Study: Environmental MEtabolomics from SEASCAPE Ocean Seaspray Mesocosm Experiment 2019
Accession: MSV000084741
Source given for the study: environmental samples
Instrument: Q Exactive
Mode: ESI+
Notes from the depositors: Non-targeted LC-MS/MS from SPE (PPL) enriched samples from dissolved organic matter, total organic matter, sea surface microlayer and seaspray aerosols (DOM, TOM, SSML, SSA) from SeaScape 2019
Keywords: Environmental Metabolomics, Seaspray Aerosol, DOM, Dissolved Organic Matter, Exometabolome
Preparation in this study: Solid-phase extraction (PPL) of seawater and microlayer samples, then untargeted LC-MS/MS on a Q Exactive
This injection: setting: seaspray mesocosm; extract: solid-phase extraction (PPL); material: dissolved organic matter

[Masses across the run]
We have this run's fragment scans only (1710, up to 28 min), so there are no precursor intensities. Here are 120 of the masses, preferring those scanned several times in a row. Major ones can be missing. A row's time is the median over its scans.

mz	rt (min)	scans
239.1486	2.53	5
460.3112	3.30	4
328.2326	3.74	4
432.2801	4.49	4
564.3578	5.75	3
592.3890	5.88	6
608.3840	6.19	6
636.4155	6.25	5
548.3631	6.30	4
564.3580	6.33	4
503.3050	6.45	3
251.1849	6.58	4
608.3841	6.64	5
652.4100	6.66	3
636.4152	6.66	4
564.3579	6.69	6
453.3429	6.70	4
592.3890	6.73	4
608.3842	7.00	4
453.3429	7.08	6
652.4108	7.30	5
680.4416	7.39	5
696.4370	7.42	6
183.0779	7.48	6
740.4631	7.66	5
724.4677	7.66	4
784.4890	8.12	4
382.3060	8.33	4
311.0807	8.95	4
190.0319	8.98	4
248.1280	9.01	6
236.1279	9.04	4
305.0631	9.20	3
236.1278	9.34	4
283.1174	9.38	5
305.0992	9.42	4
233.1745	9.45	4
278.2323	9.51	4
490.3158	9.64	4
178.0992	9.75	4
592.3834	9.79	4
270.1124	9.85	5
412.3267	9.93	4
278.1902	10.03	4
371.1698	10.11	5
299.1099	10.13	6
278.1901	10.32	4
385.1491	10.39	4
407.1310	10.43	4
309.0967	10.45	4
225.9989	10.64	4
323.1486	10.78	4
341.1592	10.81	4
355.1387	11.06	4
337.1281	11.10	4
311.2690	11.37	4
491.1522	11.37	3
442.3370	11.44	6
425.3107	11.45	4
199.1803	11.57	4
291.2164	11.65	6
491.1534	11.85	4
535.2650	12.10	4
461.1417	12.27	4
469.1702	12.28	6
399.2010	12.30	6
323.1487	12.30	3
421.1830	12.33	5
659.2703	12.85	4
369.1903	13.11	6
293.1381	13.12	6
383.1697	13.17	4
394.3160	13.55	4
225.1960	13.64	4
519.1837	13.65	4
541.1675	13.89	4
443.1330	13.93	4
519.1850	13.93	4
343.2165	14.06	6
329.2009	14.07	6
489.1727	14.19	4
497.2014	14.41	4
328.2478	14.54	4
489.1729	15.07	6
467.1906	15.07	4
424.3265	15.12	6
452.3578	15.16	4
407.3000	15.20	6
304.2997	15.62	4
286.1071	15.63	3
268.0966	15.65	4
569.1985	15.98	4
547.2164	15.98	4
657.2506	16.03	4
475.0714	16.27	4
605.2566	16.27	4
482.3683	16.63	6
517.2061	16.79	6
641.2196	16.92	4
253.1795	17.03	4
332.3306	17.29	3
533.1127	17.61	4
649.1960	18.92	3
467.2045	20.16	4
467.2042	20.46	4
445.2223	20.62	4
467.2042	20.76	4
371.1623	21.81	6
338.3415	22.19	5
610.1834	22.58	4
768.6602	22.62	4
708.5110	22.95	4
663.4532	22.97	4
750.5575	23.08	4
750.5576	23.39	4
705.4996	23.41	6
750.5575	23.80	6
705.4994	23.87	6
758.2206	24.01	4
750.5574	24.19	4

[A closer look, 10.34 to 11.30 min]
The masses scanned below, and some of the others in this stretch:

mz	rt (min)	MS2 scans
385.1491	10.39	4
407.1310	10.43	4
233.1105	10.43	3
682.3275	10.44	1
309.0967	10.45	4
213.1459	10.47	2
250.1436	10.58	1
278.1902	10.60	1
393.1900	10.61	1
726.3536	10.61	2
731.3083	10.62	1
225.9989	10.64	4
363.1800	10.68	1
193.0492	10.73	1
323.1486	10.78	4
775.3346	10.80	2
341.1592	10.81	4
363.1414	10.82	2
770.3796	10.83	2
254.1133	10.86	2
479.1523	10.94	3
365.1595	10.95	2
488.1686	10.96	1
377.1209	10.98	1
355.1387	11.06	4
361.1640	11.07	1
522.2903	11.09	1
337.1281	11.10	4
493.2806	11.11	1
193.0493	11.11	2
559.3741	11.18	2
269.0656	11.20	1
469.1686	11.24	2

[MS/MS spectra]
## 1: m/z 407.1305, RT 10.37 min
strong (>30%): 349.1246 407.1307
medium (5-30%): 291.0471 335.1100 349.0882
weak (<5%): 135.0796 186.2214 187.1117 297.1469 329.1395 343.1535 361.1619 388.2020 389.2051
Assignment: Best ion formula, uncertain: C18H24NaO9+. A better scan would help confirm this. Estimated probability 0.71.
Annotated peaks: 135.0796 C9H11O+ | 187.1117 C13H15O+ | 291.0471 C12H12NaO7+ loss of C6H12O2 | 335.1100 C15H20NaO7+ loss of C3H4O2 | 349.0882 C15H18NaO8+ loss of C3H6O | 349.1246 C16H22NaO7+ loss of C2H2O2 | 407.1307 precursor

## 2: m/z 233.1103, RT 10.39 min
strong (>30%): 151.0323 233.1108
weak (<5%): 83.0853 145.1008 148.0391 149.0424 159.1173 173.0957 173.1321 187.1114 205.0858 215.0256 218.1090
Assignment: Tentatively N-Cyclohexyl-1,3-benzothiazol-2-amine, c1ccc2sc(NC3CCCCC3)nc2c1 or a related isomer (C13H16N2S, [M+H]+). A better scan would help confirm this. Estimated probability 0.54.
Annotated peaks: 151.0323 C7H7N2S+ loss of C6H10 | 233.1108 precursor
Ranked candidates for C13H16N2S [M+H]+: N-Cyclohexyl-1,3-benzothiazol-2-amine, c1ccc2sc(NC3CCCCC3)nc2c1 (0.31) | 3-cyclohexyl-1H-benzimidazole-2-thione, S=c1[nH]c2ccccc2n1C1CCCCC1 (0.03) | not listed (0.66)

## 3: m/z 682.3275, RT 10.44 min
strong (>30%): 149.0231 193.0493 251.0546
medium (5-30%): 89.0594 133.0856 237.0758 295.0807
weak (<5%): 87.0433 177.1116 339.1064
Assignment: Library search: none. No confident formula. Fragments with one fitting formula: 133.0856 C6H13O3+, 89.0594 C4H9O2+.

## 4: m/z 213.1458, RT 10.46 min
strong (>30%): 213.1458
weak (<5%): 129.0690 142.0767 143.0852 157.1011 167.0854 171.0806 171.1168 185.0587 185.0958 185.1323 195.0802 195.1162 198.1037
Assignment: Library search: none. No confident formula.

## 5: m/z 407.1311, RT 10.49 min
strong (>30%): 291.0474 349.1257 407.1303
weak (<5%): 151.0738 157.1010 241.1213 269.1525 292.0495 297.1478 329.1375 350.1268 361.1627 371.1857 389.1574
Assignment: C18H24NaO9+; most likely C18H24O9 as [M+Na]+. No structure assigned. Estimated probability 0.94.
Annotated peaks: 291.0474 C12H12NaO7+ loss of C6H12O2 | 349.1257 C16H22NaO7+ loss of C2H2O2 | 407.1303 precursor

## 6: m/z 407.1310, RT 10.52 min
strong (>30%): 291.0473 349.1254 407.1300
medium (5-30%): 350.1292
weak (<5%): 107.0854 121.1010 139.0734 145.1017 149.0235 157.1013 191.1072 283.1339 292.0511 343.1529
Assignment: C18H24NaO9+; most likely C18H24O9 as [M+Na]+. No structure assigned. Estimated probability 0.94.
Annotated peaks: 291.0473 C12H12NaO7+ loss of C6H12O2 | 349.1254 C16H22NaO7+ loss of C2H2O2 | 407.1300 precursor

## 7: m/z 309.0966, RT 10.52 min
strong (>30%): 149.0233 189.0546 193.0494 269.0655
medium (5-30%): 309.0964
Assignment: The ion is C15H17O7+. Estimated probability 0.99.
Annotated peaks: 149.0233 C8H5O3+ loss of C7H12O4 | 189.0546 C11H9O3+ loss of C4H8O4 | 193.0494 C10H9O4+ loss of C5H8O3 | 269.0655 C12H13O7+ loss of C3H4 | 309.0964 precursor

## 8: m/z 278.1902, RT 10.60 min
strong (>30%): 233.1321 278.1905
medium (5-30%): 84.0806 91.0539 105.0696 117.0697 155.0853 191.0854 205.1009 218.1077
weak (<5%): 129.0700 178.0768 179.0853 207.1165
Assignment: Putatively Amitriptyline (C20H23N, [M+H]+): C1Cc2ccccc2C(=CCCN(C)C)c2ccccc21.
Annotated peaks: 84.0806 C5H10N+ loss of C15H14 | 91.0539 C7H7+ benzyl/tropylium | 105.0696 C8H9+ loss of C12H15N | 117.0697 C9H9+ loss of C11H15N | 129.0700 C10H9+ loss of C10H15N | 155.0853 C12H11+ loss of C8H13N | 179.0853 C14H11+ loss of C6H13N | 191.0854 C15H11+ loss of C5H13N | 205.1009 C16H13+ loss of C4H11N | 207.1165 C16H15+ loss of C4H9N | 233.1321 C18H17+ loss of C2H7N | 278.1905 precursor

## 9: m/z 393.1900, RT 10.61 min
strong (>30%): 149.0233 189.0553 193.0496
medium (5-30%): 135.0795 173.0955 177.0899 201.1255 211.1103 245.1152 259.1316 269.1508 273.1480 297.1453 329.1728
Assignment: Best ion formula, uncertain: C21H29O7+. Estimated probability 0.71.
Annotated peaks: 135.0795 C9H11O+ | 149.0233 C8H5O3+ | 173.0955 C12H13O+ | 177.0899 C11H13O2+ | 193.0496 C10H9O4+ | 211.1103 C15H15O+ loss of C6H14O6 | 259.1316 C16H19O3+ loss of C5H10O4 | 273.1480 C17H21O3+ loss of C4H8O4 | 329.1728 C20H25O4+ loss of CH2O2 + H2O
Ranked candidates: 1-Acetyltagitinin A, C=C1C(=O)OC2CC(C)C3(O)CC(OC(C)=O)C(C)(CC(OC(=O)C(C)C)C12)O3 as [M+H-H2O]+ (0.14) | CC(=O)OC1(C)C(=O)OC2C3C(=C(C)CC(OC(=O)C(C)C)C21)C(=O)CC3C as [M+H]+ (0.08) | COC1C(=O)C=C(C)C2CC3OC(=O)CC4C(C)C(O)C5(O)OCC34C5C21C as [M+H]+ (0.04) | not listed (0.74)

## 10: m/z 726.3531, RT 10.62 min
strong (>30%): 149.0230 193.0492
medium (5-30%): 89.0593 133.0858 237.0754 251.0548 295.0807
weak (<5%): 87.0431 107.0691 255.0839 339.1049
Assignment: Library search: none. No confident formula. Fragments with one fitting formula: 133.0858 C6H13O3+, 89.0593 C4H9O2+.

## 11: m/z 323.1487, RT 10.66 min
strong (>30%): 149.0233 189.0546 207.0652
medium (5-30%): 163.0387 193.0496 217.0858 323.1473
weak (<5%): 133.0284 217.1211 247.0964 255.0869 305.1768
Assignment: The ion is C17H23O6+. Estimated probability 0.92.
Annotated peaks: 149.0233 C8H5O3+ loss of C9H18O3 | 163.0387 C9H7O3+ loss of C8H16O3 | 189.0546 C11H9O3+ loss of C6H14O3 | 193.0496 C10H9O4+ loss of C7H14O2 | 207.0652 C11H11O4+ loss of C6H12O2 | 217.0858 C13H13O3+ loss of C4H10O3 | 323.1473 precursor

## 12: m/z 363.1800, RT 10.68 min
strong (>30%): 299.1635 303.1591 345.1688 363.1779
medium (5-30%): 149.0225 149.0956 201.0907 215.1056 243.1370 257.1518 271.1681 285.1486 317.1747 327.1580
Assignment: C20H27O6+; most likely C20H26O6 as [M+H]+. No structure assigned. Estimated probability 0.88.
Annotated peaks: 149.0225 C8H5O3+ | 149.0956 C10H13O+ | 201.0907 C13H13O2+ loss of C7H14O4 | 215.1056 C14H15O2+ loss of C6H12O4 | 243.1370 C16H19O2+ loss of C4H8O4 | 271.1681 C18H23O2+ loss of C2H4O4 | 285.1486 C18H21O3+ loss of C2H6O3 | 299.1635 C19H23O3+ loss of CH2O2 + H2O | 303.1591 C18H23O4+ loss of C2H4O2 | 317.1747 C19H25O4+ loss of CH2O2 | 327.1580 C20H23O4+ loss of 2 H2O | 345.1688 C20H25O5+ loss of H2O | 363.1779 precursor

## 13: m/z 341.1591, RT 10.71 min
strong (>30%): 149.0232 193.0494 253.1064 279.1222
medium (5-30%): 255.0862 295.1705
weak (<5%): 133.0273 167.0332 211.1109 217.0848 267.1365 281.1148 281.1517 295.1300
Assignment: C17H25O7+; most likely C17H24O7 as [M+H]+. No structure assigned. Estimated probability 0.95.
Annotated peaks: 133.0273 C8H5O2+ | 149.0232 C8H5O3+ loss of C9H20O4 | 167.0332 C8H7O4+ loss of C9H18O3 | 193.0494 C10H9O4+ loss of C7H16O3 | 253.1064 C13H17O5+ loss of C4H8O2 | 255.0862 C12H15O6+ loss of C5H10O | 279.1222 C15H19O5+ loss of C2H6O2

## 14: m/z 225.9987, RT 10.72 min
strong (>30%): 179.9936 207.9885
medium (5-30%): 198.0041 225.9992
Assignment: Likely 2-(1,3-benzothiazol-2-ylsulfanyl)acetic acid, O=C(O)CSc1nc2ccccc2s1 (C9H7NO2S2, [M+H]+). Estimated probability 0.79.
Annotated peaks: 179.9936 C8H6NS2+ loss of CH2O2 | 198.0041 C8H8NOS2+ loss of CO | 207.9885 C9H6NOS2+ loss of H2O | 225.9992 precursor
Ranked candidates for C9H7NO2S2 [M+H]+: 2-(1,3-benzothiazol-2-ylsulfanyl)acetic acid, O=C(O)CSc1nc2ccccc2s1 (0.79) | not listed (0.21)

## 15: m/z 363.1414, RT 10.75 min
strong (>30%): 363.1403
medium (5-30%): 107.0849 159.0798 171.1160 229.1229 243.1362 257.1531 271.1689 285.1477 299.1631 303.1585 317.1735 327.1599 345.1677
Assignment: Elutes with scan 13, and together they fit one molecule, C17H24O7, as [M+H]+ there and [M+Na]+ here. The ion is then C17H24NaO7+.
Annotated peaks: 107.0849 C8H11+ | 159.0798 C11H11O+ | 171.1160 C13H15+ loss of C4H9NaO7 | 363.1403 precursor

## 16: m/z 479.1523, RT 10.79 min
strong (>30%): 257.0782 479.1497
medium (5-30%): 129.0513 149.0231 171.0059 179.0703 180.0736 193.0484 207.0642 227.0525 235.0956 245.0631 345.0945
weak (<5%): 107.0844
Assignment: C21H28NaO11+; most likely C21H28O11 as [M+Na]+. No structure assigned. Estimated probability 0.94.
Annotated peaks: 107.0844 C8H11+ | 129.0513 C4H10NaO3+ | 149.0231 C8H5O3+ | 179.0703 C10H11O3+ | 193.0484 C10H9O4+ | 207.0642 C11H11O4+ | 227.0525 C8H12NaO6+ | 235.0956 C13H15O4+ | 245.0631 C8H14NaO7+ | 257.0782 C13H14NaO4+ | 345.0945 C16H18NaO7+ loss of C5H10O4 | 479.1497 precursor

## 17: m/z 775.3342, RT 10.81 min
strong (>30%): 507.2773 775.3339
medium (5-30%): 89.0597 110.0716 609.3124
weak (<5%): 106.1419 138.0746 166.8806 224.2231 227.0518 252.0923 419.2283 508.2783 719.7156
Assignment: C34H56NaO18+; most likely C17H28O9 as [2M+Na]+. No structure assigned. Another ion of the same compound would help confirm this. Estimated probability 0.78.
Annotated peaks: 89.0597 C4H9O2+ | 227.0518 C8H12NaO6+ | 252.0923 C20H12+• | 419.2283 C20H35O9+ | 609.3124 C28H49O14+ loss of C6H7NaO4 | 775.3339 precursor

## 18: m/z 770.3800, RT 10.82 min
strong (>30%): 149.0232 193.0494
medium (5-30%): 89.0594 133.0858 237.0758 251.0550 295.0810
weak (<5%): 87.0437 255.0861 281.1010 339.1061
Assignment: Appears at about the same time as scan 17, and together they fit one molecule, C17H28O9, as [2M+Na]+ there and [2M+NH4]+ here. The ion is then C34H60NO18+.
Annotated peaks: 89.0594 C4H9O2+ | 133.0858 C6H13O3+ | 149.0232 C8H5O3+ | 193.0494 C10H9O4+ | 237.0758 C12H13O5+ | 251.0550 C12H11O6+ | 295.0810 C14H15O7+

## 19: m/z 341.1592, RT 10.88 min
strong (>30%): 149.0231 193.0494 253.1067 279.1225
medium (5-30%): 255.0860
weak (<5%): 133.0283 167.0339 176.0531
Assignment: C17H25O7+; most likely C17H24O7 as [M+H]+. No structure assigned. Estimated probability 0.96.
Annotated peaks: 149.0231 C8H5O3+ loss of C9H20O4 | 167.0339 C8H7O4+ loss of C9H18O3 | 193.0494 C10H9O4+ loss of C7H16O3 | 253.1067 C13H17O5+ loss of C4H8O2 | 255.0860 C12H15O6+ loss of C5H10O | 279.1225 C15H19O5+ loss of C2H6O2

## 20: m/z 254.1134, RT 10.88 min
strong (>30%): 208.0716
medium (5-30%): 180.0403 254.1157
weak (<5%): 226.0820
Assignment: C11H16N3O4+; most likely C11H15N3O4 as [M+H]+. No structure assigned. Estimated probability 0.75.
Annotated peaks: 180.0403 C7H6N3O3+ loss of C4H10O | 208.0716 C9H10N3O3+ loss of C2H6O | 254.1157 precursor
Ranked candidates for C11H15N3O4 [M+H]+: diethyl 2-[(1H-pyrazol-5-ylamino)methylidene]propanedioate, CCOC(=O)C(=CNc1ccn[nH]1)C(=O)OCC (0.06) | diethyl 2,6-diaminopyridine-3,5-dicarboxylate, CCOC(=O)c1cc(C(=O)OCC)c(N)nc1N (0.05) | not listed (0.89)

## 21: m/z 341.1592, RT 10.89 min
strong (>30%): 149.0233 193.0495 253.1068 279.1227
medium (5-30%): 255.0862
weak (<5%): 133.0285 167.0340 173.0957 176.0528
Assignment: C17H25O7+; most likely C17H24O7 as [M+H]+. No structure assigned. Estimated probability 0.96.
Annotated peaks: 149.0233 C8H5O3+ loss of C9H20O4 | 167.0340 C8H7O4+ loss of C9H18O3 | 193.0495 C10H9O4+ loss of C7H16O3 | 253.1068 C13H17O5+ loss of C4H8O2 | 255.0862 C12H15O6+ loss of C5H10O | 279.1227 C15H19O5+ loss of C2H6O2

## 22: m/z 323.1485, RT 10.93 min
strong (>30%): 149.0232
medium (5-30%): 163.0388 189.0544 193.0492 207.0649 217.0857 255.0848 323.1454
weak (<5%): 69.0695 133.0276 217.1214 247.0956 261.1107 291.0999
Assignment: The ion is C17H23O6+. Estimated probability 0.92.
Annotated peaks: 69.0695 C5H9+ | 149.0232 C8H5O3+ loss of C9H18O3 | 163.0388 C9H7O3+ loss of C8H16O3 | 189.0544 C11H9O3+ loss of C6H14O3 | 193.0492 C10H9O4+ loss of C7H14O2 | 207.0649 C11H11O4+ loss of C6H12O2 | 217.0857 C13H13O3+ loss of C4H10O3 | 255.0848 C12H15O6+ loss of C5H8 | 323.1454 precursor

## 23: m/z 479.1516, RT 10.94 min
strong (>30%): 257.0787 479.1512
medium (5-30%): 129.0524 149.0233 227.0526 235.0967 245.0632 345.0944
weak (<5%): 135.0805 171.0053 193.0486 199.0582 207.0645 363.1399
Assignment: C21H28NaO11+; most likely C21H28O11 as [M+Na]+. No structure assigned. Estimated probability 0.97.
Annotated peaks: 129.0524 C4H10NaO3+ | 135.0805 C9H11O+ | 149.0233 C8H5O3+ | 193.0486 C10H9O4+ | 199.0582 C7H12NaO5+ | 207.0645 C11H11O4+ | 227.0526 C8H12NaO6+ | 235.0967 C13H15O4+ | 245.0632 C8H14NaO7+ | 257.0787 C13H14NaO4+ | 345.0944 C16H18NaO7+ loss of C5H10O4 | 363.1399 C17H24NaO7+ loss of C4H4O4 | 479.1512 precursor

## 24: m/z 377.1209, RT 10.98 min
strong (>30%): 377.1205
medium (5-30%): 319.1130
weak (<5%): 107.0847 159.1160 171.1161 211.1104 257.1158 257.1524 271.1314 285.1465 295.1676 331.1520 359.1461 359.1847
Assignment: Best ion formula, uncertain: C17H22NaO8+. A better scan would help confirm this. Estimated probability 0.85.
Annotated peaks: 107.0847 C8H11+ | 159.1160 C12H15+ | 171.1161 C13H15+ | 211.1104 C15H15O+ | 257.1158 C16H17O3+ | 377.1205 precursor
Ranked candidates for C17H22O8 [M+Na]+: Fusarenon X, CC(=O)OC1C(O)C2OC3C=C(C)C(=O)C(O)C3(CO)C1(C)C21CO1 (0.15) | COC(=O)C1C2(C)C(=O)OC(O)C2(C)C2(O)CCC3(C)OC(=O)CC132 (0.04) | not listed (0.81)

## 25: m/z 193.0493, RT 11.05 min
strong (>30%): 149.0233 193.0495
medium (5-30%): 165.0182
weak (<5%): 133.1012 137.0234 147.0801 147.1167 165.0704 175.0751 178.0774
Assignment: The ion is C10H9O4+. Estimated probability 0.98.
Annotated peaks: 149.0233 C8H5O3+ loss of C2H4O | 165.0182 C8H5O4+ loss of C2H4 | 193.0495 precursor
Ranked candidates: 4-[(2-hydroxyethoxy)carbonyl]benzoic acid, O=C(O)c1ccc(C(=O)OCCO)cc1 as [M+H-H2O]+ (0.14) | 3,4-dihydro-2,5-benzodioxocine-1,6-dione, O=C1OCCOC(=O)c2ccccc21 as [M+H]+ (0.09) | 3,6-dioxabicyclo[6.3.1]dodeca-1(12),8,10-triene-2,7-dione, O=C1OCCOC(=O)c2cccc1c2 as [M+H]+ (0.07) | 3,6-dioxabicyclo[6.2.2]dodeca-1(10),8,11-triene-2,7-dione, O=C1OCCOC(=O)c2ccc1cc2 as [M+H]+ (0.05) | not listed (0.65)

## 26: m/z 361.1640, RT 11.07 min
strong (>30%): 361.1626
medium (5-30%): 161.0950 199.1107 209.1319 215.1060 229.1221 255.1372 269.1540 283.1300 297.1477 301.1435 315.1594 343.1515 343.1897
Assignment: The ion is C20H25O6+. Estimated probability 1.00.
Annotated peaks: 161.0950 C11H13O+ | 199.1107 C14H15O+ loss of C6H10O5 | 209.1319 C16H17+ loss of C4H8O6 | 215.1060 C14H15O2+ loss of C6H10O4 | 229.1221 C15H17O2+ loss of C5H8O4 | 255.1372 C17H19O2+ loss of C3H6O4 | 269.1540 C18H21O2+ loss of C2H4O4 | 297.1477 C19H21O3+ loss of CH2O2 + H2O | 301.1435 C18H21O4+ loss of C2H4O2 | 315.1594 C19H23O4+ loss of CH2O2 | 361.1626 precursor

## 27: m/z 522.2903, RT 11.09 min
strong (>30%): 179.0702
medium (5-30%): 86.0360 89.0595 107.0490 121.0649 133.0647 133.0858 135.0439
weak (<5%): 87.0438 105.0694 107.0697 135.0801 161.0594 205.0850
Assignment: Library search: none. No confident formula. Fragments with one fitting formula: 133.0858 C6H13O3+, 121.0649 C8H9O+, 107.0490 C7H7O+, 89.0595 C4H9O2+.

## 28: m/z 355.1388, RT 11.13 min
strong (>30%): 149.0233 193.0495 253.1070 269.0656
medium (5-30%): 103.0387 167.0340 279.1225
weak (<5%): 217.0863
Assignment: C17H23O8+; most likely C17H22O8 as [M+H]+. No structure assigned. Estimated probability 0.89.
Annotated peaks: 103.0387 C4H7O3+ | 149.0233 C8H5O3+ | 167.0340 C8H7O4+ loss of C9H16O4 | 193.0495 C10H9O4+ loss of C7H14O4 | 217.0863 C13H13O3+ loss of C4H10O5 | 253.1070 C13H17O5+ loss of C4H6O3 | 269.0656 C12H13O7+ loss of C5H10O | 279.1225 C15H19O5+ loss of C2H4O3

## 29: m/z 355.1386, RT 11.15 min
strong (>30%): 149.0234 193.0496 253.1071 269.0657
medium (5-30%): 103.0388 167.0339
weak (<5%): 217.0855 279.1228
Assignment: C17H23O8+; most likely C17H22O8 as [M+H]+. No structure assigned. Estimated probability 0.89.
Annotated peaks: 103.0388 C4H7O3+ | 149.0234 C8H5O3+ | 167.0339 C8H7O4+ loss of C9H16O4 | 193.0496 C10H9O4+ loss of C7H14O4 | 253.1071 C13H17O5+ loss of C4H6O3 | 269.0657 C12H13O7+ loss of C5H10O | 279.1228 C15H19O5+ loss of C2H4O3

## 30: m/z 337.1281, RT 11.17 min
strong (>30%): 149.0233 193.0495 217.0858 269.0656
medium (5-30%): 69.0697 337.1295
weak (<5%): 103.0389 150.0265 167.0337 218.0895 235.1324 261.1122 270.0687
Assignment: Comes out with scan 28, and the two masses fit one molecule, C17H22O8, as [M+H]+ there and [M+H-H2O]+ here. So this ion is probably C17H21O7+.
Annotated peaks: 69.0697 C5H9+ | 149.0233 C8H5O3+ loss of C9H16O4 | 193.0495 C10H9O4+ loss of C7H12O3 | 217.0858 C13H13O3+ loss of C4H8O4 | 235.1324 C14H19O3+ loss of C3H2O4 | 269.0656 C12H13O7+ loss of C5H8 | 337.1295 precursor

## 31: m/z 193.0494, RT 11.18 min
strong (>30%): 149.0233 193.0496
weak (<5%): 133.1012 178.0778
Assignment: The ion is C10H9O4+. Estimated probability 0.98.
Annotated peaks: 149.0233 C8H5O3+ loss of C2H4O | 193.0496 precursor
Ranked candidates: 4-[(2-hydroxyethoxy)carbonyl]benzoic acid, O=C(O)c1ccc(C(=O)OCCO)cc1 as [M+H-H2O]+ (0.14) | 3,4-dihydro-2,5-benzodioxocine-1,6-dione, O=C1OCCOC(=O)c2ccccc21 as [M+H]+ (0.09) | 3,6-dioxabicyclo[6.3.1]dodeca-1(12),8,10-triene-2,7-dione, O=C1OCCOC(=O)c2cccc1c2 as [M+H]+ (0.07) | 3,6-dioxabicyclo[6.2.2]dodeca-1(10),8,11-triene-2,7-dione, O=C1OCCOC(=O)c2ccc1cc2 as [M+H]+ (0.05) | not listed (0.65)

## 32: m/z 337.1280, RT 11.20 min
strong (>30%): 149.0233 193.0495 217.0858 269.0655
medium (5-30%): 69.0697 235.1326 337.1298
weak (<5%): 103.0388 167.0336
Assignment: Comes out with scan 28, and together they fit one molecule, C17H22O8, as [M+H]+ there and [M+H-H2O]+ here. So this ion is probably C17H21O7+.
Annotated peaks: 69.0697 C5H9+ | 149.0233 C8H5O3+ loss of C9H16O4 | 193.0495 C10H9O4+ loss of C7H12O3 | 217.0858 C13H13O3+ loss of C4H8O4 | 235.1326 C14H19O3+ loss of C3H2O4 | 269.0655 C12H13O7+ loss of C5H8 | 337.1298 precursor

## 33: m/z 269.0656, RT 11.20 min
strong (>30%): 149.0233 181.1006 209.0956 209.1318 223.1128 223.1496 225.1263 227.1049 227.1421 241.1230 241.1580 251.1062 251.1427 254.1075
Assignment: Best ion formula, uncertain: C12H13O7+. A better scan would help confirm this.

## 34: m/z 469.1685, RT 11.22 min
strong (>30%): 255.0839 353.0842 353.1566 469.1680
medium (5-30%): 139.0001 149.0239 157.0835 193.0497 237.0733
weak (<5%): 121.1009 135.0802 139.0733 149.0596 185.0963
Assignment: C20H30NaO11+; most likely C20H30O11 as [M+Na]+. No structure assigned. Estimated probability 0.94.
Annotated peaks: 139.0001 C4H4NaO4+ | 149.0239 C8H5O3+ | 157.0835 C6H14NaO3+ | 193.0497 C10H9O4+ | 237.0733 C10H14NaO5+ | 255.0839 C10H16NaO6+ | 353.0842 C14H18NaO9+ loss of C6H12O2 | 353.1566 C16H26NaO7+ loss of C4H4O4 | 469.1680 precursor

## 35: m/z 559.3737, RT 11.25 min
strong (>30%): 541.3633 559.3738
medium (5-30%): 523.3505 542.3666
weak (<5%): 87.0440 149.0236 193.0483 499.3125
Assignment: Best ion formula, uncertain: C32H51N2O6+. Estimated probability 0.57.
Annotated peaks: 523.3505 C32H47N2O4+ loss of 2 H2O | 541.3633 C32H49N2O5+ loss of H2O | 559.3738 precursor
Ranked candidates for C32H50N2O6 [M+H]+: CC1CC(C)CC(C)C(O)C(C#N)=CC=CCC(C2CCCC2C(=O)N2CCOCC2)OC(=O)CC(O)C(C)C1 (0.12) | CC1(C)CC(C(CC(=O)O)NC(=O)CON=C2C=C3CCC4C(CCC5(C)C4CCC5(C)O)C3(C)CC2)CCO1 (0.04) | not listed (0.84)

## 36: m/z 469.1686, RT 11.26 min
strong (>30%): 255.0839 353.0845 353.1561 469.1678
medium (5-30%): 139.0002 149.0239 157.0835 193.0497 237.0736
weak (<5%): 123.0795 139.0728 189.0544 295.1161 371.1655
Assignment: C20H30NaO11+; most likely C20H30O11 as [M+Na]+. No structure assigned. Estimated probability 0.94.
Annotated peaks: 139.0002 C4H4NaO4+ | 149.0239 C8H5O3+ | 157.0835 C6H14NaO3+ | 193.0497 C10H9O4+ | 237.0736 C10H14NaO5+ | 255.0839 C10H16NaO6+ | 295.1161 C15H19O6+ loss of C5H11NaO5 | 353.0845 C14H18NaO9+ loss of C6H12O2 | 353.1561 C16H26NaO7+ loss of C4H4O4 | 469.1678 precursor

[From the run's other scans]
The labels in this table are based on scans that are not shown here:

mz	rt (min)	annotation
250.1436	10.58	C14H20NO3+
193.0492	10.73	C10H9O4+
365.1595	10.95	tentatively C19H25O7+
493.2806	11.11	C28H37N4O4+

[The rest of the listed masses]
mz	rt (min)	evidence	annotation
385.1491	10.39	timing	probably [M+H]+ of the molecule that gives 407.1310 (C18H24O9)
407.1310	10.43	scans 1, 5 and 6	probably C18H24O9 [M+Na]+
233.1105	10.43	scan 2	tentatively N-Cyclohexyl-1,3-benzothiazol-2-amine or an isomer, C13H16N2S [M+H]+, usually a lab contaminant
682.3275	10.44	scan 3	unlabelled
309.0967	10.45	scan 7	C15H17O7+
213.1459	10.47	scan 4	unlabelled
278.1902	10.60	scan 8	putatively Amitriptyline, C20H23N [M+H]+
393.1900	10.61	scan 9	tentatively C21H29O7+
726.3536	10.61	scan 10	unlabelled
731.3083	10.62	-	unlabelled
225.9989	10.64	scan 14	likely 2-(1,3-benzothiazol-2-ylsulfanyl)acetic acid, C9H7NO2S2 [M+H]+, usually a lab contaminant
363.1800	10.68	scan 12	probably C20H26O6 [M+H]+
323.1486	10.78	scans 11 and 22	C17H23O6+
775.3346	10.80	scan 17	probably C17H28O9 [2M+Na]+
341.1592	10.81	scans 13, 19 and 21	probably C17H24O7 [M+H]+
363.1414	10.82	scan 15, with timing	probably [M+Na]+ of the molecule that gives 341.1592 (C17H24O7)
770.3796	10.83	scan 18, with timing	probably [2M+NH4]+ of the molecule that gives 775.3346 (C17H28O9)
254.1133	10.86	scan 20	probably C11H15N3O4 [M+H]+
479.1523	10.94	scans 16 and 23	probably C21H28O11 [M+Na]+
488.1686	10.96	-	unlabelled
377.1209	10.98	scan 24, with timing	probably [M+Na]+ of the molecule that gives 355.1387 (C17H22O8)
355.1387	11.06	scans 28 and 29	probably C17H22O8 [M+H]+
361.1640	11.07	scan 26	C20H25O6+
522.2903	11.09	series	likely a PEG-type polymer or detergent, in a series 44.026 Da apart in neutral mass
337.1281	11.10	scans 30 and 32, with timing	probably [M+H-H2O]+ of the molecule that gives 355.1387 (C17H22O8)
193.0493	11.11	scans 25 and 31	C10H9O4+
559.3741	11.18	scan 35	tentatively C32H51N2O6+
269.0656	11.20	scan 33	tentatively C12H13O7+
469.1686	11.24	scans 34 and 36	probably C20H30O11 [M+Na]+

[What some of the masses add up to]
- At 10.43 min, 2 masses probably come from one molecule, C18H24O9: 407.1310 [M+Na]+ and 385.1491 [M+H]+.
- At 10.80 min, 2 masses probably come from one molecule, C17H28O9: 775.3346 [2M+Na]+ and 770.3796 [2M+NH4]+.
- At 10.81 min, 2 masses probably come from one molecule, C17H24O7: 341.1592 [M+H]+ and 363.1414 [M+Na]+.
- At 11.06 min, 3 masses probably come from one molecule, C17H22O8: 355.1387 [M+H]+, 377.1209 [M+Na]+ and 337.1281 [M+H-H2O]+.